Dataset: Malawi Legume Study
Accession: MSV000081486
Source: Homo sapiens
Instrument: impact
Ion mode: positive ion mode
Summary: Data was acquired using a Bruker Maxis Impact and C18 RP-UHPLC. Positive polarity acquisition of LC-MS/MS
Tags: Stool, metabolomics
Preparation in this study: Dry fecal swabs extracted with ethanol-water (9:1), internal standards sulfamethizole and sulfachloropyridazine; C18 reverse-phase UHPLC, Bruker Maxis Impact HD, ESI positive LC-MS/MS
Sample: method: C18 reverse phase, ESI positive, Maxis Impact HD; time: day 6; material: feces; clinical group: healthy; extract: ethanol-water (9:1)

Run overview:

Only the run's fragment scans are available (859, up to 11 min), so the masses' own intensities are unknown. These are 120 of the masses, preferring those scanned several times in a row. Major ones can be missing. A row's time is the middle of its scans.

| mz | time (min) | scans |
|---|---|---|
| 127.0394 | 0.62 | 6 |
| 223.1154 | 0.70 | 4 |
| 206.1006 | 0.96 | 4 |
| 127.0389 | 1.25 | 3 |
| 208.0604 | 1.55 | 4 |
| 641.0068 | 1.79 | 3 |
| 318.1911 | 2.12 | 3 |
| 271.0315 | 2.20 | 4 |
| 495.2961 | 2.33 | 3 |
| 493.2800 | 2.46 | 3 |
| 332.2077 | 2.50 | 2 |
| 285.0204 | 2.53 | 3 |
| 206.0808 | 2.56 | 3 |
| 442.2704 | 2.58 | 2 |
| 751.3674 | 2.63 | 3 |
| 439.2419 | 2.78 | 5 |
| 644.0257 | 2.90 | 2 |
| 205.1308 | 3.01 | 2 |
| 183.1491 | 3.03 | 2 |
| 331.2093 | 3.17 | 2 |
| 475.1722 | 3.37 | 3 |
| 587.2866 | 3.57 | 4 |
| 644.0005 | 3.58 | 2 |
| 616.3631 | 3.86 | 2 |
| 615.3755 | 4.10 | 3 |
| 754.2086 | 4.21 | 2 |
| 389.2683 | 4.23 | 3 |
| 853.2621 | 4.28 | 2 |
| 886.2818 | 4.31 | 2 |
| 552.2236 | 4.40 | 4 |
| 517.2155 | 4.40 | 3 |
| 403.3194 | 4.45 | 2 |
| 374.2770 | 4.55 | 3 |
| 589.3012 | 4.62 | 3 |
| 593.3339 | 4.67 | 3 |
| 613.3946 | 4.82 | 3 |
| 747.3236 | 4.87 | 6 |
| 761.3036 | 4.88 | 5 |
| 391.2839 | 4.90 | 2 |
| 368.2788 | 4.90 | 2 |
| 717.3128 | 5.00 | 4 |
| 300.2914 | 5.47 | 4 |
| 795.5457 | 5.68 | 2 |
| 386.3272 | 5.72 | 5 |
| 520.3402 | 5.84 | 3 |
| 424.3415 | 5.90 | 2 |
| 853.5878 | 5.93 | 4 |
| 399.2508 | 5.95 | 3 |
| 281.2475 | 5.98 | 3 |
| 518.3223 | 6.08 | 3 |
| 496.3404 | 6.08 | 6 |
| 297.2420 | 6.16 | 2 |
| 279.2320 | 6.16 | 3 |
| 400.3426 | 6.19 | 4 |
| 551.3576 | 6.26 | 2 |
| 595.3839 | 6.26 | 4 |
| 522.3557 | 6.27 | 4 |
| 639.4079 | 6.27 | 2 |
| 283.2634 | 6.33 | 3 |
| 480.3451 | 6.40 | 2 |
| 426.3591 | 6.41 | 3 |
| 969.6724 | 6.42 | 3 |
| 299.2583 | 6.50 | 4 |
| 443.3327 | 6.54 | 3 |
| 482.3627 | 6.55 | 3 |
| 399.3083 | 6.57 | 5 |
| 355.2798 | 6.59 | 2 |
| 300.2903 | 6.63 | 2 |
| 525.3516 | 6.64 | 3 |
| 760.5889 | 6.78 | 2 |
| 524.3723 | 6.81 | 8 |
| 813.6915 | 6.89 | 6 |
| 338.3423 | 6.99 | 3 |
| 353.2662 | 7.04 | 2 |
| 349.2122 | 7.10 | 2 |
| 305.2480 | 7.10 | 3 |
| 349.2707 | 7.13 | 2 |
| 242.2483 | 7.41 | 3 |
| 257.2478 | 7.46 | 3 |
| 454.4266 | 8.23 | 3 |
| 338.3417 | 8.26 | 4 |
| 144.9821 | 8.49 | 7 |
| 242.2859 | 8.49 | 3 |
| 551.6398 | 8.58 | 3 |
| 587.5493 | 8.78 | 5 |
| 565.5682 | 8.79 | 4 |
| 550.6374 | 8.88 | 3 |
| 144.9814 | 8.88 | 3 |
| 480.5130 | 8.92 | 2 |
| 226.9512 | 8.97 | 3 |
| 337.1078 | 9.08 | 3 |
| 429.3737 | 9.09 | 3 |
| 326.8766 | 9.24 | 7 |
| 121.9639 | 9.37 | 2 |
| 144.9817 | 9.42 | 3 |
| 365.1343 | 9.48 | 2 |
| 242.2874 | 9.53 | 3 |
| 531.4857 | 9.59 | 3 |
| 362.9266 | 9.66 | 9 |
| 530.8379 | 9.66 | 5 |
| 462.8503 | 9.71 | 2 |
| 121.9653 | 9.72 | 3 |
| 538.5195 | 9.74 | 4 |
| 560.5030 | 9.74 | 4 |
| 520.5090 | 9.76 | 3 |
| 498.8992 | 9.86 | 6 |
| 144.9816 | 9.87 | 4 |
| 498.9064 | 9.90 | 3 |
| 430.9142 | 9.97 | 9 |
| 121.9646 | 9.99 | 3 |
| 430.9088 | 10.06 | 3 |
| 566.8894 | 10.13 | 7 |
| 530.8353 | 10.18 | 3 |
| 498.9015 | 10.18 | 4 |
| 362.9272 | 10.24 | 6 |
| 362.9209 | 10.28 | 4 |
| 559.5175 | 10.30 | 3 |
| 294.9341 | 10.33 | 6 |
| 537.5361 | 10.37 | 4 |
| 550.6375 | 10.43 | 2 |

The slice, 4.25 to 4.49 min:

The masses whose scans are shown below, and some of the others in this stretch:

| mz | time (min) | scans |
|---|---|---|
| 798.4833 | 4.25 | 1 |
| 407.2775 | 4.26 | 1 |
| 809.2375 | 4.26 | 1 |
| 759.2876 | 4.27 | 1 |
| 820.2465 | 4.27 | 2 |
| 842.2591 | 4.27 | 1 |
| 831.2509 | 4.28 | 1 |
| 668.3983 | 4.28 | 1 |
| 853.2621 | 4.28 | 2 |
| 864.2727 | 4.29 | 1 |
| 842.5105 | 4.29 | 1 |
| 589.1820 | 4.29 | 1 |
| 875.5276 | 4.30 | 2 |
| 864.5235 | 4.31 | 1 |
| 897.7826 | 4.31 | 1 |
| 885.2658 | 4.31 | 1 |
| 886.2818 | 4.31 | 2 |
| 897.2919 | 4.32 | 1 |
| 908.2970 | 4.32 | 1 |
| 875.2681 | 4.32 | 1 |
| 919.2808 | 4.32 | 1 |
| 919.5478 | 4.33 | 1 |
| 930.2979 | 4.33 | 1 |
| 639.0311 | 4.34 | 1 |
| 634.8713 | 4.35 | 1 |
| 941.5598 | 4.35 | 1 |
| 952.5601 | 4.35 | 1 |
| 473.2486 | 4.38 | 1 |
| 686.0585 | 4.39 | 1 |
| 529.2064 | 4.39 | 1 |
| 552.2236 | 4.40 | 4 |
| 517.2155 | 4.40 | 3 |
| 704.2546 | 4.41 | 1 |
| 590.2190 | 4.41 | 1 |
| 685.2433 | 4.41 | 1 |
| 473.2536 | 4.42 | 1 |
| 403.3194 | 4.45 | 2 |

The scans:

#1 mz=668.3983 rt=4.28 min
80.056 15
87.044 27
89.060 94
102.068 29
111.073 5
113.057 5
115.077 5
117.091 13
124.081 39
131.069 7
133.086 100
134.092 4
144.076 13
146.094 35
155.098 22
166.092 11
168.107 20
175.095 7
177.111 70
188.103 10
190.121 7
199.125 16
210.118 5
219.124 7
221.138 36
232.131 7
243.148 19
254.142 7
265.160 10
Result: Ion formula probably C33H59NNaO11+. This ion alone may not settle the call.
Assigned peaks: 265.160: C19H21O+; 232.131: C12H19NNaO2+; 221.138: C10H21O5+; 219.124: C10H19O5+; 190.121: C10H17NNaO+; 177.111: C8H17O4+; 175.095: C8H15O4+; 146.094: C8H13NNa+; 133.086: C6H13O3+; 117.091: C6H13O2+; 113.057: C4H10NaO2+; 89.060: C4H9O2+; 87.044: C4H7O2+

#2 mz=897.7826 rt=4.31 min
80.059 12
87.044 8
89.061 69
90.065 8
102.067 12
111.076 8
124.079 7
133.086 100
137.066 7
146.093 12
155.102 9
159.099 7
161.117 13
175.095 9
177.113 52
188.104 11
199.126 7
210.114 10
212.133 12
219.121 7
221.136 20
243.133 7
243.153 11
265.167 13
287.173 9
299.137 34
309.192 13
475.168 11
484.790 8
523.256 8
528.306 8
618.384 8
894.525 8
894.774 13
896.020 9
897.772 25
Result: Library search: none. No formula scored well. By mass alone: 87.044 C4H7O2+.

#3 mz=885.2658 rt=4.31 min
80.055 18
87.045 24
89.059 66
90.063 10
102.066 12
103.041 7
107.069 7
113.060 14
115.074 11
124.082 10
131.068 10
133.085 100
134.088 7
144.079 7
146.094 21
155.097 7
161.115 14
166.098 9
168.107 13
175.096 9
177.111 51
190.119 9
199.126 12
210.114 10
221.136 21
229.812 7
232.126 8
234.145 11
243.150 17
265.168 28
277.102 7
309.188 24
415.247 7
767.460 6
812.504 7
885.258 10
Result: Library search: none. No formula scored well. By mass alone: 107.069 C4H11O3+, 89.059 C4H9O2+, 87.045 C4H7O2+. Commonly read as 89.059 (polyethylene glycol unit), though other structures fit.

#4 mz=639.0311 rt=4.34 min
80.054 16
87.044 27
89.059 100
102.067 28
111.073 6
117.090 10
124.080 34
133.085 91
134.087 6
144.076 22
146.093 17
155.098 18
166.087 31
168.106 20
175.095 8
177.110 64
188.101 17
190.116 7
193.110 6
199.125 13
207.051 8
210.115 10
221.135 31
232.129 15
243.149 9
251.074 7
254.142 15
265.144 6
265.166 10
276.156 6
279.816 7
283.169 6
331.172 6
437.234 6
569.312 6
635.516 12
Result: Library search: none. No formula scored well. By mass alone: 89.059 C4H9O2+, 87.044 C4H7O2+. Commonly read as 89.059 (polyethylene glycol unit), though other structures fit.

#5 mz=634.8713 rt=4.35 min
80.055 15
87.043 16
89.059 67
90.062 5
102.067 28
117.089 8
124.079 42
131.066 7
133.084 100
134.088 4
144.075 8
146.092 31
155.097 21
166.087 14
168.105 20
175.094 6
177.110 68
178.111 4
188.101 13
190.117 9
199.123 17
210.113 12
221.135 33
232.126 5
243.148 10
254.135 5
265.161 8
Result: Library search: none. No formula scored well. By mass alone: 146.092 C5H12N3O2+, 89.059 C4H9O2+, 87.043 C4H7O2+. Commonly read as 89.059 (polyethylene glycol unit), though other structures fit.

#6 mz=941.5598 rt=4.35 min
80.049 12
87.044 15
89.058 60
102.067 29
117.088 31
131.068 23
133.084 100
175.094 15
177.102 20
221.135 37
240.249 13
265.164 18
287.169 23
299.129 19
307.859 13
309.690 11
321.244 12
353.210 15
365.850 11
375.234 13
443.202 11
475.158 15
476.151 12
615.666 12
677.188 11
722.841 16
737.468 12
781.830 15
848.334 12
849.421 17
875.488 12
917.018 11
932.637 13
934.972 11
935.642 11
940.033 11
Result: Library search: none. No formula scored well. By mass alone: 87.044 C4H7O2+, 80.049 C5H6N+.

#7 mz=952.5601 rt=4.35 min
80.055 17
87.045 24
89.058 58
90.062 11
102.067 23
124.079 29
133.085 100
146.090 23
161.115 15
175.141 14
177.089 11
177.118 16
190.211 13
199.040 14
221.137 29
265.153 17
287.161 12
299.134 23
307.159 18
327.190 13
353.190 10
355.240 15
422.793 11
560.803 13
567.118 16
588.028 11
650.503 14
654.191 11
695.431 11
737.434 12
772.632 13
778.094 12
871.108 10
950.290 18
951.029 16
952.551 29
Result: Ion formula probably C52H83KNO12+. This ion alone may not settle the call.

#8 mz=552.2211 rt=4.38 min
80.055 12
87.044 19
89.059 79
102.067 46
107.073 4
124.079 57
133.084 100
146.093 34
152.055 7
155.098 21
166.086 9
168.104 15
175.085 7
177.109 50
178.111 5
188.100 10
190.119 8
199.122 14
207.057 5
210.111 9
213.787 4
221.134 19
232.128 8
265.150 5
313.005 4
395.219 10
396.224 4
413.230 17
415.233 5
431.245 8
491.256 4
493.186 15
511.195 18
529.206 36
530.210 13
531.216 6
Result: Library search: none. No formula scored well. By mass alone: 89.059 C4H9O2+, 87.044 C4H7O2+. Commonly read as 89.059 (polyethylene glycol unit), though other structures fit.

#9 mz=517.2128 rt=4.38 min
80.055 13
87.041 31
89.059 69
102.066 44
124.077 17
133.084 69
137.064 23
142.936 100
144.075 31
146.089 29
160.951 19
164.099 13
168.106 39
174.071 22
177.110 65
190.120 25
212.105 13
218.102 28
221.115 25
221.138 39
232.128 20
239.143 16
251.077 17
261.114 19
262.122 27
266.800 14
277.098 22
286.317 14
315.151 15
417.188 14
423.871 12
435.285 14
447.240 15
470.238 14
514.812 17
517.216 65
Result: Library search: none. No formula scored well. By mass alone: 124.077 C7H10NO+, 89.059 C4H9O2+. Commonly read as 89.059 (polyethylene glycol unit), though other structures fit.

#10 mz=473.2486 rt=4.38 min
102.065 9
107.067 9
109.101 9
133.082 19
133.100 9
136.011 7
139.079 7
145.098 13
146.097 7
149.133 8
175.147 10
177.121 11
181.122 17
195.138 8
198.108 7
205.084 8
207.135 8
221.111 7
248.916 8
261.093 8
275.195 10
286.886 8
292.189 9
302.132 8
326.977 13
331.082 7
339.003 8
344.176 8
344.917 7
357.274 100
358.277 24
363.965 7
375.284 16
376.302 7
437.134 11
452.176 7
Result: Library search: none. No formula scored well. By mass alone: 149.133 C11H17+, 146.097 C10H12N+, 109.101 C8H13+, 102.065 C3H8N3O+.

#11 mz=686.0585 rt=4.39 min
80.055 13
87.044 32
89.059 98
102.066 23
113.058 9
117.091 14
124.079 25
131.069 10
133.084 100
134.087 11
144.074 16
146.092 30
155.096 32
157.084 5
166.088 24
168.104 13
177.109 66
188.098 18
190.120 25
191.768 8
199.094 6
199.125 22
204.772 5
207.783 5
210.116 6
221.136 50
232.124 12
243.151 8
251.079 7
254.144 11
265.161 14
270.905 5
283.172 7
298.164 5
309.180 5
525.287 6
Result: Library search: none. No formula scored well. By mass alone: 146.092 C5H12N3O2+, 89.059 C4H9O2+, 87.044 C4H7O2+. Commonly read as 89.059 (polyethylene glycol unit), though other structures fit.

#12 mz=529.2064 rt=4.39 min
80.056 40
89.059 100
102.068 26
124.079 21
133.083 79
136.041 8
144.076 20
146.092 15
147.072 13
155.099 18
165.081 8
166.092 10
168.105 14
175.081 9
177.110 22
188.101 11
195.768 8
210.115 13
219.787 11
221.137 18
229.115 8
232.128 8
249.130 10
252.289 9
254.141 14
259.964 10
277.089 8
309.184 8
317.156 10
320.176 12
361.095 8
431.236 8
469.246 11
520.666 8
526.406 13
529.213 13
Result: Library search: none. No formula scored well. By mass alone: 146.092 C5H12N3O2+, 144.076 C5H10N3O2+, 89.059 C4H9O2+. Commonly read as 89.059 (polyethylene glycol unit), though other structures fit.

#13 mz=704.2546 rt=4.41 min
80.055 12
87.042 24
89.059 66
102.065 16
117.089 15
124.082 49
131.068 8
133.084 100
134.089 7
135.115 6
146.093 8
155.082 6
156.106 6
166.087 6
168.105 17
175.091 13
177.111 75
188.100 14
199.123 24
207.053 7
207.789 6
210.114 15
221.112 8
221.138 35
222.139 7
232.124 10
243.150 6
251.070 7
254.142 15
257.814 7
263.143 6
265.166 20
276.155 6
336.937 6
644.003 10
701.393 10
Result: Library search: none. No formula scored well. By mass alone: 102.065 C3H8N3O+, 89.059 C4H9O2+. Commonly read as 89.059 (polyethylene glycol unit), though other structures fit.

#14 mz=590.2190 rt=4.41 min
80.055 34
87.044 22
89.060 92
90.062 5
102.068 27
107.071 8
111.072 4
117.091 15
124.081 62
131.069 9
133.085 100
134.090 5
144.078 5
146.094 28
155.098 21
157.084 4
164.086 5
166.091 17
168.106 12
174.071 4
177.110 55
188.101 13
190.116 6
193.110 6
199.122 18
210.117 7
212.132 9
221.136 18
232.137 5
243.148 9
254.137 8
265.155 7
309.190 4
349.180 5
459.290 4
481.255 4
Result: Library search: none. No formula scored well. By mass alone: 89.060 C4H9O2+, 87.044 C4H7O2+. Commonly read as 89.060 (polyethylene glycol unit), though other structures fit.

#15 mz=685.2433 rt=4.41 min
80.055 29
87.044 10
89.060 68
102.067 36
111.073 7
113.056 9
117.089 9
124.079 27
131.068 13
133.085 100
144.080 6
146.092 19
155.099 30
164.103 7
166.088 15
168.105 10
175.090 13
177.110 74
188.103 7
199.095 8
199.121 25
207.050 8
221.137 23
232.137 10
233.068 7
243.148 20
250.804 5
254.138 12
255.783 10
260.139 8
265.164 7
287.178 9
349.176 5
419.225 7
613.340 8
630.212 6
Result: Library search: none. No formula scored well. By mass alone: 166.088 C9H12NO2+, 89.060 C4H9O2+, 87.044 C4H7O2+. Commonly read as 89.060 (polyethylene glycol unit), though other structures fit.

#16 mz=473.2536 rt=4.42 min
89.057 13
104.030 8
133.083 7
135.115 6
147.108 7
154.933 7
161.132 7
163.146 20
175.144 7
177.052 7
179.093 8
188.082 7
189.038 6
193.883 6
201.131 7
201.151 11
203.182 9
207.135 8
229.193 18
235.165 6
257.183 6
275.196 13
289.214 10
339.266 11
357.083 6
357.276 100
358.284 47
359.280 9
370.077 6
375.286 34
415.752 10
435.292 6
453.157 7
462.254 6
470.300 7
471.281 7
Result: Ion formula C24H41O7S+; adduct and structure open. A better scan would help confirm this. Some main peaks are unassigned, so the spectrum may be mixed.

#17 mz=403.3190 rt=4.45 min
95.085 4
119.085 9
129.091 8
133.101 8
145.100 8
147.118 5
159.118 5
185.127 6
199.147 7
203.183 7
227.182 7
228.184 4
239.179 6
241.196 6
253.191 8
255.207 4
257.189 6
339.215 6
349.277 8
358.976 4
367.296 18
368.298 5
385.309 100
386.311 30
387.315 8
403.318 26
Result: Ion formula C26H43O3+; adduct and structure open. A better scan would help confirm this.
Assigned peaks: 403.318: precursor; 385.309: C26H41O2+ loss of H2O; 257.189: C18H25O+; 241.196: C18H25+; 199.147: C15H19+; 159.118: C12H15+; 147.118: C11H15+; 145.100: C11H13+; 133.101: C10H13+; 129.091: C7H13O2+; 119.085: C9H11+; 95.085: C7H11+

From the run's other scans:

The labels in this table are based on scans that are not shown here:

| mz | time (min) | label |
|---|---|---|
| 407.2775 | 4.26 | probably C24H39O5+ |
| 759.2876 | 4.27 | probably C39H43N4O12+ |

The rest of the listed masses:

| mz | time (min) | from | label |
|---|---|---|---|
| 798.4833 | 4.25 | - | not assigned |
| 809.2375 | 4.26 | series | likely an ethoxylated polymer, in a series 44.026 Da apart in neutral mass |
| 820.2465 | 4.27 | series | likely an ethoxylated polymer, in a series 44.026 Da apart in neutral mass |
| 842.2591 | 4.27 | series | likely an ethoxylated polymer, in a series 44.026 Da apart in neutral mass |
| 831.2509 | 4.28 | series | likely an ethoxylated polymer, in a series 44.026 Da apart in neutral mass |
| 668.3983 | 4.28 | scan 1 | tentatively C33H59NNaO11+ |
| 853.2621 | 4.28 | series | likely an ethoxylated polymer, in a series 44.026 Da apart in neutral mass |
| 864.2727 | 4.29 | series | likely an ethoxylated polymer, in a series 44.026 Da apart in neutral mass |
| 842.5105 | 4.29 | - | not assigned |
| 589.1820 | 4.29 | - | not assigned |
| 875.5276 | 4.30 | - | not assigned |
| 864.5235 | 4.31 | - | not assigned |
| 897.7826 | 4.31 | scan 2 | not assigned |
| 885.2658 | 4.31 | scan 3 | not assigned |
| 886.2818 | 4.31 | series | likely an ethoxylated polymer, in a series 44.026 Da apart in neutral mass |
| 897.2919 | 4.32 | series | likely an ethoxylated polymer, in a series 44.026 Da apart in neutral mass |
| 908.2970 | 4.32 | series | likely an ethoxylated polymer, in a series 44.026 Da apart in neutral mass |
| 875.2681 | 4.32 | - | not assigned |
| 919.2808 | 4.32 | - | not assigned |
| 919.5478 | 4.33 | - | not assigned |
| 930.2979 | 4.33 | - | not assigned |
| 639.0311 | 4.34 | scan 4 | not assigned |
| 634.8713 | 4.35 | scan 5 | not assigned |
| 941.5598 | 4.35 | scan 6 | not assigned |
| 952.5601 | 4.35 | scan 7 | tentatively C52H83KNO12+ |
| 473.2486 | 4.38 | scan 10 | not assigned |
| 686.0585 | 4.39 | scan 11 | not assigned |
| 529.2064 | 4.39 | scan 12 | not assigned |
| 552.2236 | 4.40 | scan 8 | not assigned |
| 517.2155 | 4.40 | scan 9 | not assigned |
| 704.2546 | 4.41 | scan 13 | not assigned |
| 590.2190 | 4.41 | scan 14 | not assigned |
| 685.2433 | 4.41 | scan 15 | not assigned |
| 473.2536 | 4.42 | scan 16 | probably C24H41O7S+ (the spectrum may be mixed) |
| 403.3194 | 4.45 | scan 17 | probably C26H43O3+ |